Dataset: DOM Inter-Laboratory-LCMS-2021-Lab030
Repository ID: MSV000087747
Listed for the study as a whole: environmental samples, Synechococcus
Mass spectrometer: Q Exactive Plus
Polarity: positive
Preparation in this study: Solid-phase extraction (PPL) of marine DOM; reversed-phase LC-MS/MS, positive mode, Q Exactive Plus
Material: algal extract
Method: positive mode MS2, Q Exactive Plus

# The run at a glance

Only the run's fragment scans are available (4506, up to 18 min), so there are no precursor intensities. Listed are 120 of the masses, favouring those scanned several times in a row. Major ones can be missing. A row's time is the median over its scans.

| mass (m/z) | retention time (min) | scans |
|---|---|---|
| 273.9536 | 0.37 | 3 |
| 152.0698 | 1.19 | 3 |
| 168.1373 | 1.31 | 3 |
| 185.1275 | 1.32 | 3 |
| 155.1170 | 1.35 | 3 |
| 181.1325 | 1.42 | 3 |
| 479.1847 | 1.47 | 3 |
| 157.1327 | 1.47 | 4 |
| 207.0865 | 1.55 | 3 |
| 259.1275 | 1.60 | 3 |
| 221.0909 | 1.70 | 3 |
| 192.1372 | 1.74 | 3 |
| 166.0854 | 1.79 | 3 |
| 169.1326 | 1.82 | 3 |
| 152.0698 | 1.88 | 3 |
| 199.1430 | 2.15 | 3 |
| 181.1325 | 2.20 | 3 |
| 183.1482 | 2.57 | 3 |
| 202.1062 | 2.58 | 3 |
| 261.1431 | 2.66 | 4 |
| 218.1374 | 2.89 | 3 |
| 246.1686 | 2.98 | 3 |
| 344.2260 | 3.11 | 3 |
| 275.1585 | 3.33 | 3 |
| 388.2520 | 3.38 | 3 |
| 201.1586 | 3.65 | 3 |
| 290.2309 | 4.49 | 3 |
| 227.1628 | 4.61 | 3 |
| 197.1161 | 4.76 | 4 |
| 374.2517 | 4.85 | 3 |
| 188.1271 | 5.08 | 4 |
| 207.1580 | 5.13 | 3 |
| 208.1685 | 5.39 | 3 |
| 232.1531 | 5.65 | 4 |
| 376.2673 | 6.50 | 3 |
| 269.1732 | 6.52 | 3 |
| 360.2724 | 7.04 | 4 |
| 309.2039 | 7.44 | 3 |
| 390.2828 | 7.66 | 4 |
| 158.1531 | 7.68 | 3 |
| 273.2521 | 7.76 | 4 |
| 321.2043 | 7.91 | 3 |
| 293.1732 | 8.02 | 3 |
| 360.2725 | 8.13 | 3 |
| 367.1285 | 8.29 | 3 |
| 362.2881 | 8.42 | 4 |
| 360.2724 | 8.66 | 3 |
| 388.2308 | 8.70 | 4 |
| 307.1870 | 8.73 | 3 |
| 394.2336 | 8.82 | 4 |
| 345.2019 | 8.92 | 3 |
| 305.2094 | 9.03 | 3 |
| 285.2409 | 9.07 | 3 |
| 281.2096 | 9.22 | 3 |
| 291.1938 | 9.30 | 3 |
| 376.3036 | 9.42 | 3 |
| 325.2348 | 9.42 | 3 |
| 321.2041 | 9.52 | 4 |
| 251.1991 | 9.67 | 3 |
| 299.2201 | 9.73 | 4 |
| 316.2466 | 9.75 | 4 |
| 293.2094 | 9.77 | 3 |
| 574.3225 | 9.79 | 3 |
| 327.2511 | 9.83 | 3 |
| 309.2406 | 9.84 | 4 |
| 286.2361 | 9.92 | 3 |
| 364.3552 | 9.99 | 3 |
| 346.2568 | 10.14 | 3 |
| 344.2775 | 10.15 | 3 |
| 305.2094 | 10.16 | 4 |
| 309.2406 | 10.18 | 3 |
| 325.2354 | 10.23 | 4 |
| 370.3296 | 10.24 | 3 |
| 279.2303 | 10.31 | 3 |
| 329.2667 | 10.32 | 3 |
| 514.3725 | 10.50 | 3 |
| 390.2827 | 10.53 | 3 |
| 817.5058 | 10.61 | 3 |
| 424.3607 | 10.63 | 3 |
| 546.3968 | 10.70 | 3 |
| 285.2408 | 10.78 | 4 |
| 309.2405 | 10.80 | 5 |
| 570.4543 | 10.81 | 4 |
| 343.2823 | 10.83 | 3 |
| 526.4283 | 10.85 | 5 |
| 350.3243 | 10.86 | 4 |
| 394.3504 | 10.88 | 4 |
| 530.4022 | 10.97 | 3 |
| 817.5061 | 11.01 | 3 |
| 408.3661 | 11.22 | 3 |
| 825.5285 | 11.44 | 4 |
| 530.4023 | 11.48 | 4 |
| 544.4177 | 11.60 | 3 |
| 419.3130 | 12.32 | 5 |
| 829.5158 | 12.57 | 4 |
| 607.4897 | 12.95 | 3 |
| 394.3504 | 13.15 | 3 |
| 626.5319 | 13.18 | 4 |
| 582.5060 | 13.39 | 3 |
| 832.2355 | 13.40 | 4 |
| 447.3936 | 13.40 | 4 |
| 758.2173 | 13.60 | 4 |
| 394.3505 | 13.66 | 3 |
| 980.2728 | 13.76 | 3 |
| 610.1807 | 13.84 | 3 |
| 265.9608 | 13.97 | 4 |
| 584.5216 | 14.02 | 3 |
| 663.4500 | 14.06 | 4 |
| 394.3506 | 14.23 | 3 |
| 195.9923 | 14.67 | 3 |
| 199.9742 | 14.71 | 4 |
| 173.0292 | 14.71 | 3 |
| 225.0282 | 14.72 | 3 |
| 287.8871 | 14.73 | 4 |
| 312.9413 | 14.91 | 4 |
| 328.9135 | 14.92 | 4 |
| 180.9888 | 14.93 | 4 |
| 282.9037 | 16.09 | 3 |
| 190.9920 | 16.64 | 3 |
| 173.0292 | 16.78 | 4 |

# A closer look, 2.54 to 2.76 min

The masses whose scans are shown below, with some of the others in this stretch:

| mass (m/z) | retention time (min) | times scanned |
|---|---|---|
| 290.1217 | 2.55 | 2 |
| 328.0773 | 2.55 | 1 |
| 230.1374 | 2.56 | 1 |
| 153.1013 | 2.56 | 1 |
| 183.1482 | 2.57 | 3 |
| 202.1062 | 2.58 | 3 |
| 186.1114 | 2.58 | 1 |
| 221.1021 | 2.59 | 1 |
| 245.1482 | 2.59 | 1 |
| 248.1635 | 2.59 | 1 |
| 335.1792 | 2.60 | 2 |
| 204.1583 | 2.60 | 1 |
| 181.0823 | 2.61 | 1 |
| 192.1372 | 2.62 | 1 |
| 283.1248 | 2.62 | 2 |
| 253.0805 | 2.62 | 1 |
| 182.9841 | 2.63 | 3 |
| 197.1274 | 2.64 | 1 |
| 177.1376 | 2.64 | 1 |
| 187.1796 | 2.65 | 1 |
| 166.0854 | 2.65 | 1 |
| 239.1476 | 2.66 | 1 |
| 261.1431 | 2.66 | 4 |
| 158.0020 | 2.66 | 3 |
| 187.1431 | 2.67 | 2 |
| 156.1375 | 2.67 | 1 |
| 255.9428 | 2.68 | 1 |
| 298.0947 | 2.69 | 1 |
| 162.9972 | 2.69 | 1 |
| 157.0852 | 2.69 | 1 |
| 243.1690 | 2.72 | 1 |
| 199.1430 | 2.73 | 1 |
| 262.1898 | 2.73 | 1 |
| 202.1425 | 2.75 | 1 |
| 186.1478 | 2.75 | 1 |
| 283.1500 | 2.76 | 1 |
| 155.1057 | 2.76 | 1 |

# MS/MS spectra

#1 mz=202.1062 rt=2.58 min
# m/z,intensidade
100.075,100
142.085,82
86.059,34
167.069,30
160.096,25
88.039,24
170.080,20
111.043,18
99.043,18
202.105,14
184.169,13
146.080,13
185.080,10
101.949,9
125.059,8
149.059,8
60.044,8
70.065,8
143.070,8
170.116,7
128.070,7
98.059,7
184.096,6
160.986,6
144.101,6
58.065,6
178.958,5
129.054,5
Ion formula C9H16NO4+; adduct and structure open.
Assigned peaks:
m/z 202.105 C9H16NO4+ (precursor)
m/z 185.080 C9H13O4+
m/z 184.096 C9H14NO3+
m/z 170.080 C8H12NO3+
m/z 167.069 C9H11O3+
m/z 160.096 C7H14NO3+
m/z 149.059 C9H9O2+
m/z 146.080 C6H12NO3+
m/z 144.101 C7H14NO2+
m/z 143.070 C7H11O3+
m/z 142.085 C7H12NO2+
m/z 129.054 C6H9O3+
m/z 128.070 C6H10NO2+
m/z 125.059 C7H9O2+
m/z 111.043 C6H7O2+
m/z 100.075 C5H10NO+
m/z 99.043 C5H7O2+
m/z 98.059 C5H8NO+
m/z 88.039 C3H6NO2+
m/z 86.059 C4H8NO+
m/z 70.065 C4H8N+
m/z 60.044 C2H6NO+
m/z 58.065 C3H8N+

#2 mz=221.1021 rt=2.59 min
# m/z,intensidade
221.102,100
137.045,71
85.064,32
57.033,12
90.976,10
Likely formula C10H12N4O2 ([M+H]+, ion C10H13N4O2+). Class: Imidazopyrimidines.
Assigned peaks:
m/z 221.102 C10H13N4O2+ (precursor)
m/z 137.045 C5H5N4O+
m/z 85.064 C5H9O+
m/z 57.033 C3H5O+
Ranked candidates for C10H12N4O2 [M+H]+:
CCC(=O)CCn1cnc2c(=O)[nH]cnc21 (in silico), p=0.14
something else, p=0.86

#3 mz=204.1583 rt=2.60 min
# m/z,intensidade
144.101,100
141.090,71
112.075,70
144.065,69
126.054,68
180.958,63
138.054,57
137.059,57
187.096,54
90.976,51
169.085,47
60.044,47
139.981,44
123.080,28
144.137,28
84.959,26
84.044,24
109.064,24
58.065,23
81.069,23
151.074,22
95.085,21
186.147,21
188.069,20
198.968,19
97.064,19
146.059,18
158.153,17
Best ion formula, uncertain: C10H22NO3+.

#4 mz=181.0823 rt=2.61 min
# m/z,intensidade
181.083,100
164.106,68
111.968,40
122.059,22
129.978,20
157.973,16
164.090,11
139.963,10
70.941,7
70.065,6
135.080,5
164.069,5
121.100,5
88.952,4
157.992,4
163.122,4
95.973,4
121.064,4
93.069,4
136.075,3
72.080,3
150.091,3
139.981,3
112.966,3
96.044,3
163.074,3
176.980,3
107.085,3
Ion formula C8H14NaO3+; adduct and structure open. This ion alone may not settle the call. Some main peaks are unassigned, so the spectrum may be mixed.

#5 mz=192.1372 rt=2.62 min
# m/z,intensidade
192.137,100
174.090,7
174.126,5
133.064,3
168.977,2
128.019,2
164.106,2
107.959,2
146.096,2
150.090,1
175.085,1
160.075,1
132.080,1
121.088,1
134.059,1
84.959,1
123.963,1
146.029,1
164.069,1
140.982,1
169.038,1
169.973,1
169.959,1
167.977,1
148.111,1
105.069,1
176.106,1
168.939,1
Likely formula C12H17NO ([M+H]+, ion C12H18NO+).

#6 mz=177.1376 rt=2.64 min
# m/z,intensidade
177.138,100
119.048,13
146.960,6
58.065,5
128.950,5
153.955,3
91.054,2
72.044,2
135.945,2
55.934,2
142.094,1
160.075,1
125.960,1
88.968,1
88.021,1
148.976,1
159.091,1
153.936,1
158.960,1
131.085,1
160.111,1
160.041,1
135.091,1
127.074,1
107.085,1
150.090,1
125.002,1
Small ions: 91.054 C7H7+, 58.065 C3H8N+. Often a marker: 91.054 (benzyl or tropylium); isomers are possible.

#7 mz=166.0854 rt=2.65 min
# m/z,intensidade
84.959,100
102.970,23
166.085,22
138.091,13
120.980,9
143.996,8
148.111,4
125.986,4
Ion formula C9H12NO2+; adduct and structure open. Some main peaks are unassigned, so the spectrum may be mixed.

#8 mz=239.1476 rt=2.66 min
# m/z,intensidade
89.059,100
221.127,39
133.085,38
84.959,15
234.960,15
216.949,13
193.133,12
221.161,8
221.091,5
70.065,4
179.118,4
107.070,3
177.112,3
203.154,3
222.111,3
Small ions: 133.085 C6H13O3+, 89.059 C4H9O2+. Often a marker: 133.085 (polyethylene glycol unit), 89.059 (polyethylene glycol unit); isomers are possible.

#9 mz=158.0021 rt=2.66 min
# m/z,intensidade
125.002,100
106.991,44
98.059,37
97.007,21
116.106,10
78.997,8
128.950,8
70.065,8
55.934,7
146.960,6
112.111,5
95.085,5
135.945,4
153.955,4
No annotation.

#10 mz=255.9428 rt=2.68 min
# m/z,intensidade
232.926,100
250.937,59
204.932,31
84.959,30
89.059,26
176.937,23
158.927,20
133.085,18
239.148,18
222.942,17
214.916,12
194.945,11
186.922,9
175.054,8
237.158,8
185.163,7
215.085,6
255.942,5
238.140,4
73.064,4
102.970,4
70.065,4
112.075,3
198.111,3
Likely inorganic or metal-containing ion.

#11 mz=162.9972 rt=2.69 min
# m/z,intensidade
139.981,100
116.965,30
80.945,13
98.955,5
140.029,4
Likely inorganic or metal-containing ion.

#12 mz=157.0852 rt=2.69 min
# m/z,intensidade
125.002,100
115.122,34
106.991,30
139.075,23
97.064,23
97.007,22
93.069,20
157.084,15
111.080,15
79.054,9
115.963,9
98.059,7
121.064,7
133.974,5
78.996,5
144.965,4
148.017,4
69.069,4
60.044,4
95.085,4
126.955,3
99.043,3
Best ion formula, uncertain: C8H13O3+. Some main peaks are unassigned, so the spectrum may be mixed.

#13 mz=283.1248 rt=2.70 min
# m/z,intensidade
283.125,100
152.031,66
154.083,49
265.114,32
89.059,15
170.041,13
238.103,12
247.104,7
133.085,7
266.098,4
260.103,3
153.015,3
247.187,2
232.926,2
[M+Na]+ of C11H20N2O5; a weak lead is gamma-Glutamylleucine, CC(C)CC(NC(=O)CCC(N)C(=O)O)C(=O)O or something close to it. Class: Carboxylic acids and derivatives.
Assigned peaks:
m/z 283.125 C11H20N2NaO5+ (precursor)
m/z 266.098 C11H17NNaO5+
m/z 265.114 C11H18N2NaO4+
m/z 238.103 C10H17NNaO4+
m/z 170.041 C5H9NNaO4+
m/z 154.083 C6H13NNaO2+
m/z 152.031 C5H7NNaO3+
m/z 133.085 C6H13O3+
m/z 89.059 C4H9O2+
Ranked candidates for C11H20N2O5 [M+Na]+:
gamma-Glutamylleucine, CC(C)CC(NC(=O)CCC(N)C(=O)O)C(=O)O, p=0.14
gamma-Glu-Ile, CCC(C)C(NC(=O)CCC(N)C(=O)O)C(=O)O, p=0.05
something else, p=0.81

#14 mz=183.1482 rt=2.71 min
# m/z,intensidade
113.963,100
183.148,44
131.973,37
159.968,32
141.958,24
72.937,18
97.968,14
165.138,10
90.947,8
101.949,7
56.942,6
Likely inorganic or metal-containing ion.

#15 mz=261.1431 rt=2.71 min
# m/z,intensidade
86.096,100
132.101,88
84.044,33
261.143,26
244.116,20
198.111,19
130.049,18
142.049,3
Comes out with scan 13, and the two masses fit one molecule, C11H20N2O5, as [M+Na]+ there and [M+H]+ here. Neutral formula C11H20N2O5 ([M+H]+); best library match gamma-Glutamylleucine, SMILES C(CC(N)C(=O)O)C(=O)NC(CC(C)C)C(=O)O. A positional isomer or stereoisomer could give the same spectrum. (Organic acids and derivatives > Carboxylic acids and derivatives).
Assigned peaks:
m/z 261.143 C11H21N2O5+ (precursor)
m/z 244.116 C11H18NO5+
m/z 198.111 C10H16NO3+
m/z 142.049 C6H8NO3+
m/z 132.101 C6H14NO2+
m/z 130.049 C5H8NO3+
m/z 86.096 C5H12N+
m/z 84.044 C4H6NO+

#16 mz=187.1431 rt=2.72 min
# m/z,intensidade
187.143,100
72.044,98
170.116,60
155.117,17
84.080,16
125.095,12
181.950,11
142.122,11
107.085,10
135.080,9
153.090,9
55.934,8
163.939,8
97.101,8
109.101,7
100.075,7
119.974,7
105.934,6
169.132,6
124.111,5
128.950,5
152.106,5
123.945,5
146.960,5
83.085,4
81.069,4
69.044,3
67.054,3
Ion formula C9H19N2O2+; adduct and structure open.
Assigned peaks:
m/z 187.143 C9H19N2O2+ (precursor)
m/z 170.116 C9H16NO2+
m/z 169.132 C9H17N2O+
m/z 155.117 C8H15N2O+
m/z 152.106 C9H14NO+
m/z 142.122 C8H16NO+
m/z 125.095 C8H13O+
m/z 124.111 C8H14N+
m/z 109.101 C8H13+
m/z 107.085 C8H11+
m/z 100.075 C5H10NO+
m/z 97.101 C7H13+
m/z 84.080 C5H10N+
m/z 72.044 C3H6NO+

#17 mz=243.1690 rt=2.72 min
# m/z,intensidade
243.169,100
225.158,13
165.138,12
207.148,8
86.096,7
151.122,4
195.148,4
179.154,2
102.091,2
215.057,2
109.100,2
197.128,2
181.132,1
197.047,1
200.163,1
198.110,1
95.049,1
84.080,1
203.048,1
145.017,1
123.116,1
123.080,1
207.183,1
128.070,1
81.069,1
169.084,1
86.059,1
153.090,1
Ion formula C12H23N2O3+; adduct and structure open.
Assigned peaks:
m/z 243.169 C12H23N2O3+ (precursor)
m/z 225.158 C12H21N2O2+
m/z 207.148 C12H19N2O+
m/z 200.163 C11H22NO2+
m/z 198.110 C10H16NO3+
m/z 197.128 C10H17N2O2+
m/z 195.148 C11H19N2O+
m/z 181.132 C10H17N2O+
m/z 179.154 C11H19N2+
m/z 169.084 C9H13O3+
m/z 165.138 C10H17N2+
m/z 153.090 C9H13O2+
m/z 151.122 C9H15N2+
m/z 128.070 C6H10NO2+
m/z 123.116 C9H15+
m/z 123.080 C8H11O+
m/z 109.100 C8H13+
m/z 102.091 C5H12NO+
m/z 95.049 C6H7O+
m/z 86.096 C5H12N+
m/z 86.059 C4H8NO+
m/z 84.080 C5H10N+
m/z 81.069 C6H9+

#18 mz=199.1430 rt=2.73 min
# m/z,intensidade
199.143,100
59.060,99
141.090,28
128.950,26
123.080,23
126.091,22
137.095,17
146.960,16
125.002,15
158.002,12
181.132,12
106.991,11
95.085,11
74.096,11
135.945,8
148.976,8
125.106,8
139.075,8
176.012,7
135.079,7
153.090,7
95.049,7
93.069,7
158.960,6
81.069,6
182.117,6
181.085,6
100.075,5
Best ion formula, uncertain: C10H19N2O2+.
Assigned peaks:
m/z 199.143 C10H19N2O2+ (precursor)
m/z 182.117 C10H16NO2+
m/z 181.132 C10H17N2O+
m/z 153.090 C9H13O2+
m/z 141.090 C8H13O2+
m/z 139.075 C8H11O2+
m/z 137.095 C9H13O+
m/z 135.079 C9H11O+
m/z 126.091 C7H12NO+
m/z 125.106 C7H13N2+
m/z 123.080 C8H11O+
m/z 100.075 C5H10NO+
m/z 95.085 C7H11+
m/z 95.049 C6H7O+
m/z 93.069 C7H9+
m/z 81.069 C6H9+
m/z 74.096 C4H12N+
m/z 59.060 C2H7N2+

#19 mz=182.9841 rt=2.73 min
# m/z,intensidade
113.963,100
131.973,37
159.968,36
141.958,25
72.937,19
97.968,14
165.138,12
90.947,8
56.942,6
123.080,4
Likely inorganic or metal-containing ion.

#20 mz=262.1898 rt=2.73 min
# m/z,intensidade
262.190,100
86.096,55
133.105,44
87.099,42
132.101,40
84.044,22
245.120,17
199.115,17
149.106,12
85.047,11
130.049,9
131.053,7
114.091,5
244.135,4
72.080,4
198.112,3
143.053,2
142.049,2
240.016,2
Small ions: 149.106 C9H13N2+, 114.091 C6H12NO+, 86.096 C5H12N+, 84.044 C4H6NO+, 72.080 C4H10N+. Often a marker: 86.096 (leucine or isoleucine immonium), 84.044 (glutamate or glutamine fragment); isomers are possible.

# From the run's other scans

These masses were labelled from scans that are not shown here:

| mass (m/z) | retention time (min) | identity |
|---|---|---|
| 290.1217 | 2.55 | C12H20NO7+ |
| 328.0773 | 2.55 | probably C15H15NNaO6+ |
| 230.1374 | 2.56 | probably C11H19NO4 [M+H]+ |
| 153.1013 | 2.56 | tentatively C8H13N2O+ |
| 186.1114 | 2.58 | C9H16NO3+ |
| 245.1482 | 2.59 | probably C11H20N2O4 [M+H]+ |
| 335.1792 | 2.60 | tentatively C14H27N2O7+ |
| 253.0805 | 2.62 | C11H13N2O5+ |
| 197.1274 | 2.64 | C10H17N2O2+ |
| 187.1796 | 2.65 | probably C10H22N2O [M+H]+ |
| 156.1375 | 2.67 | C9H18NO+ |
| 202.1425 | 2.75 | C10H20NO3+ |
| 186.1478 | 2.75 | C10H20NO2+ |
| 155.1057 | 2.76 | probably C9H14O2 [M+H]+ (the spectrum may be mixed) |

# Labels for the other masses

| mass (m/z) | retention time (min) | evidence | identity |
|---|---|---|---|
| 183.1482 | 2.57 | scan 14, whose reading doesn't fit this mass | no label |
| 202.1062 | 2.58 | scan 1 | C9H16NO4+ |
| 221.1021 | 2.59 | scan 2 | probably C10H12N4O2 [M+H]+ |
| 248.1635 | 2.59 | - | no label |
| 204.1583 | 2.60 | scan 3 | tentatively C10H22NO3+ |
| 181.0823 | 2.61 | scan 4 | probably C8H14NaO3+ (the spectrum may be mixed) |
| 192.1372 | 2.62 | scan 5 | probably C12H17NO [M+H]+ |
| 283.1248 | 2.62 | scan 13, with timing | probably [M+Na]+ of the molecule that gives 261.1431 (putatively gamma-Glutamylleucine or an isomer) |
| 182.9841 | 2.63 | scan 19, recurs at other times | probably an inorganic or metal-containing ion (perhaps background, or a peak's tail) |
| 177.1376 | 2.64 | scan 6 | no label |
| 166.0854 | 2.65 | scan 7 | probably C9H12NO2+ (the spectrum may be mixed) |
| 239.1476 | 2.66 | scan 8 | no label |
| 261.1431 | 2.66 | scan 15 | putatively gamma-Glutamylleucine or an isomer, C11H20N2O5 [M+H]+ |
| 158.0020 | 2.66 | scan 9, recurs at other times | no label (perhaps background, or a peak's tail) |
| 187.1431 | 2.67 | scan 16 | C9H19N2O2+ |
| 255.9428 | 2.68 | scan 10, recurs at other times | probably an inorganic or metal-containing ion (perhaps background, or a peak's tail) |
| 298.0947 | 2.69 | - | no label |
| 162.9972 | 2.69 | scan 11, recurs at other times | probably an inorganic or metal-containing ion (perhaps background, or a peak's tail) |
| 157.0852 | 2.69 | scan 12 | tentatively C8H13O3+ (the spectrum may be mixed) |
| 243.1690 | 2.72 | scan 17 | C12H23N2O3+ |
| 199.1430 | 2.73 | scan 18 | tentatively C10H19N2O2+ |
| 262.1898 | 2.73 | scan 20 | no label |
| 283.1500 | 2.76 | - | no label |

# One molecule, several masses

- At 2.66 min, 2 masses probably come from one molecule, putatively gamma-Glutamylleucine or an isomer (C11H20N2O5): 261.1431 [M+H]+ and 283.1248 [M+Na]+.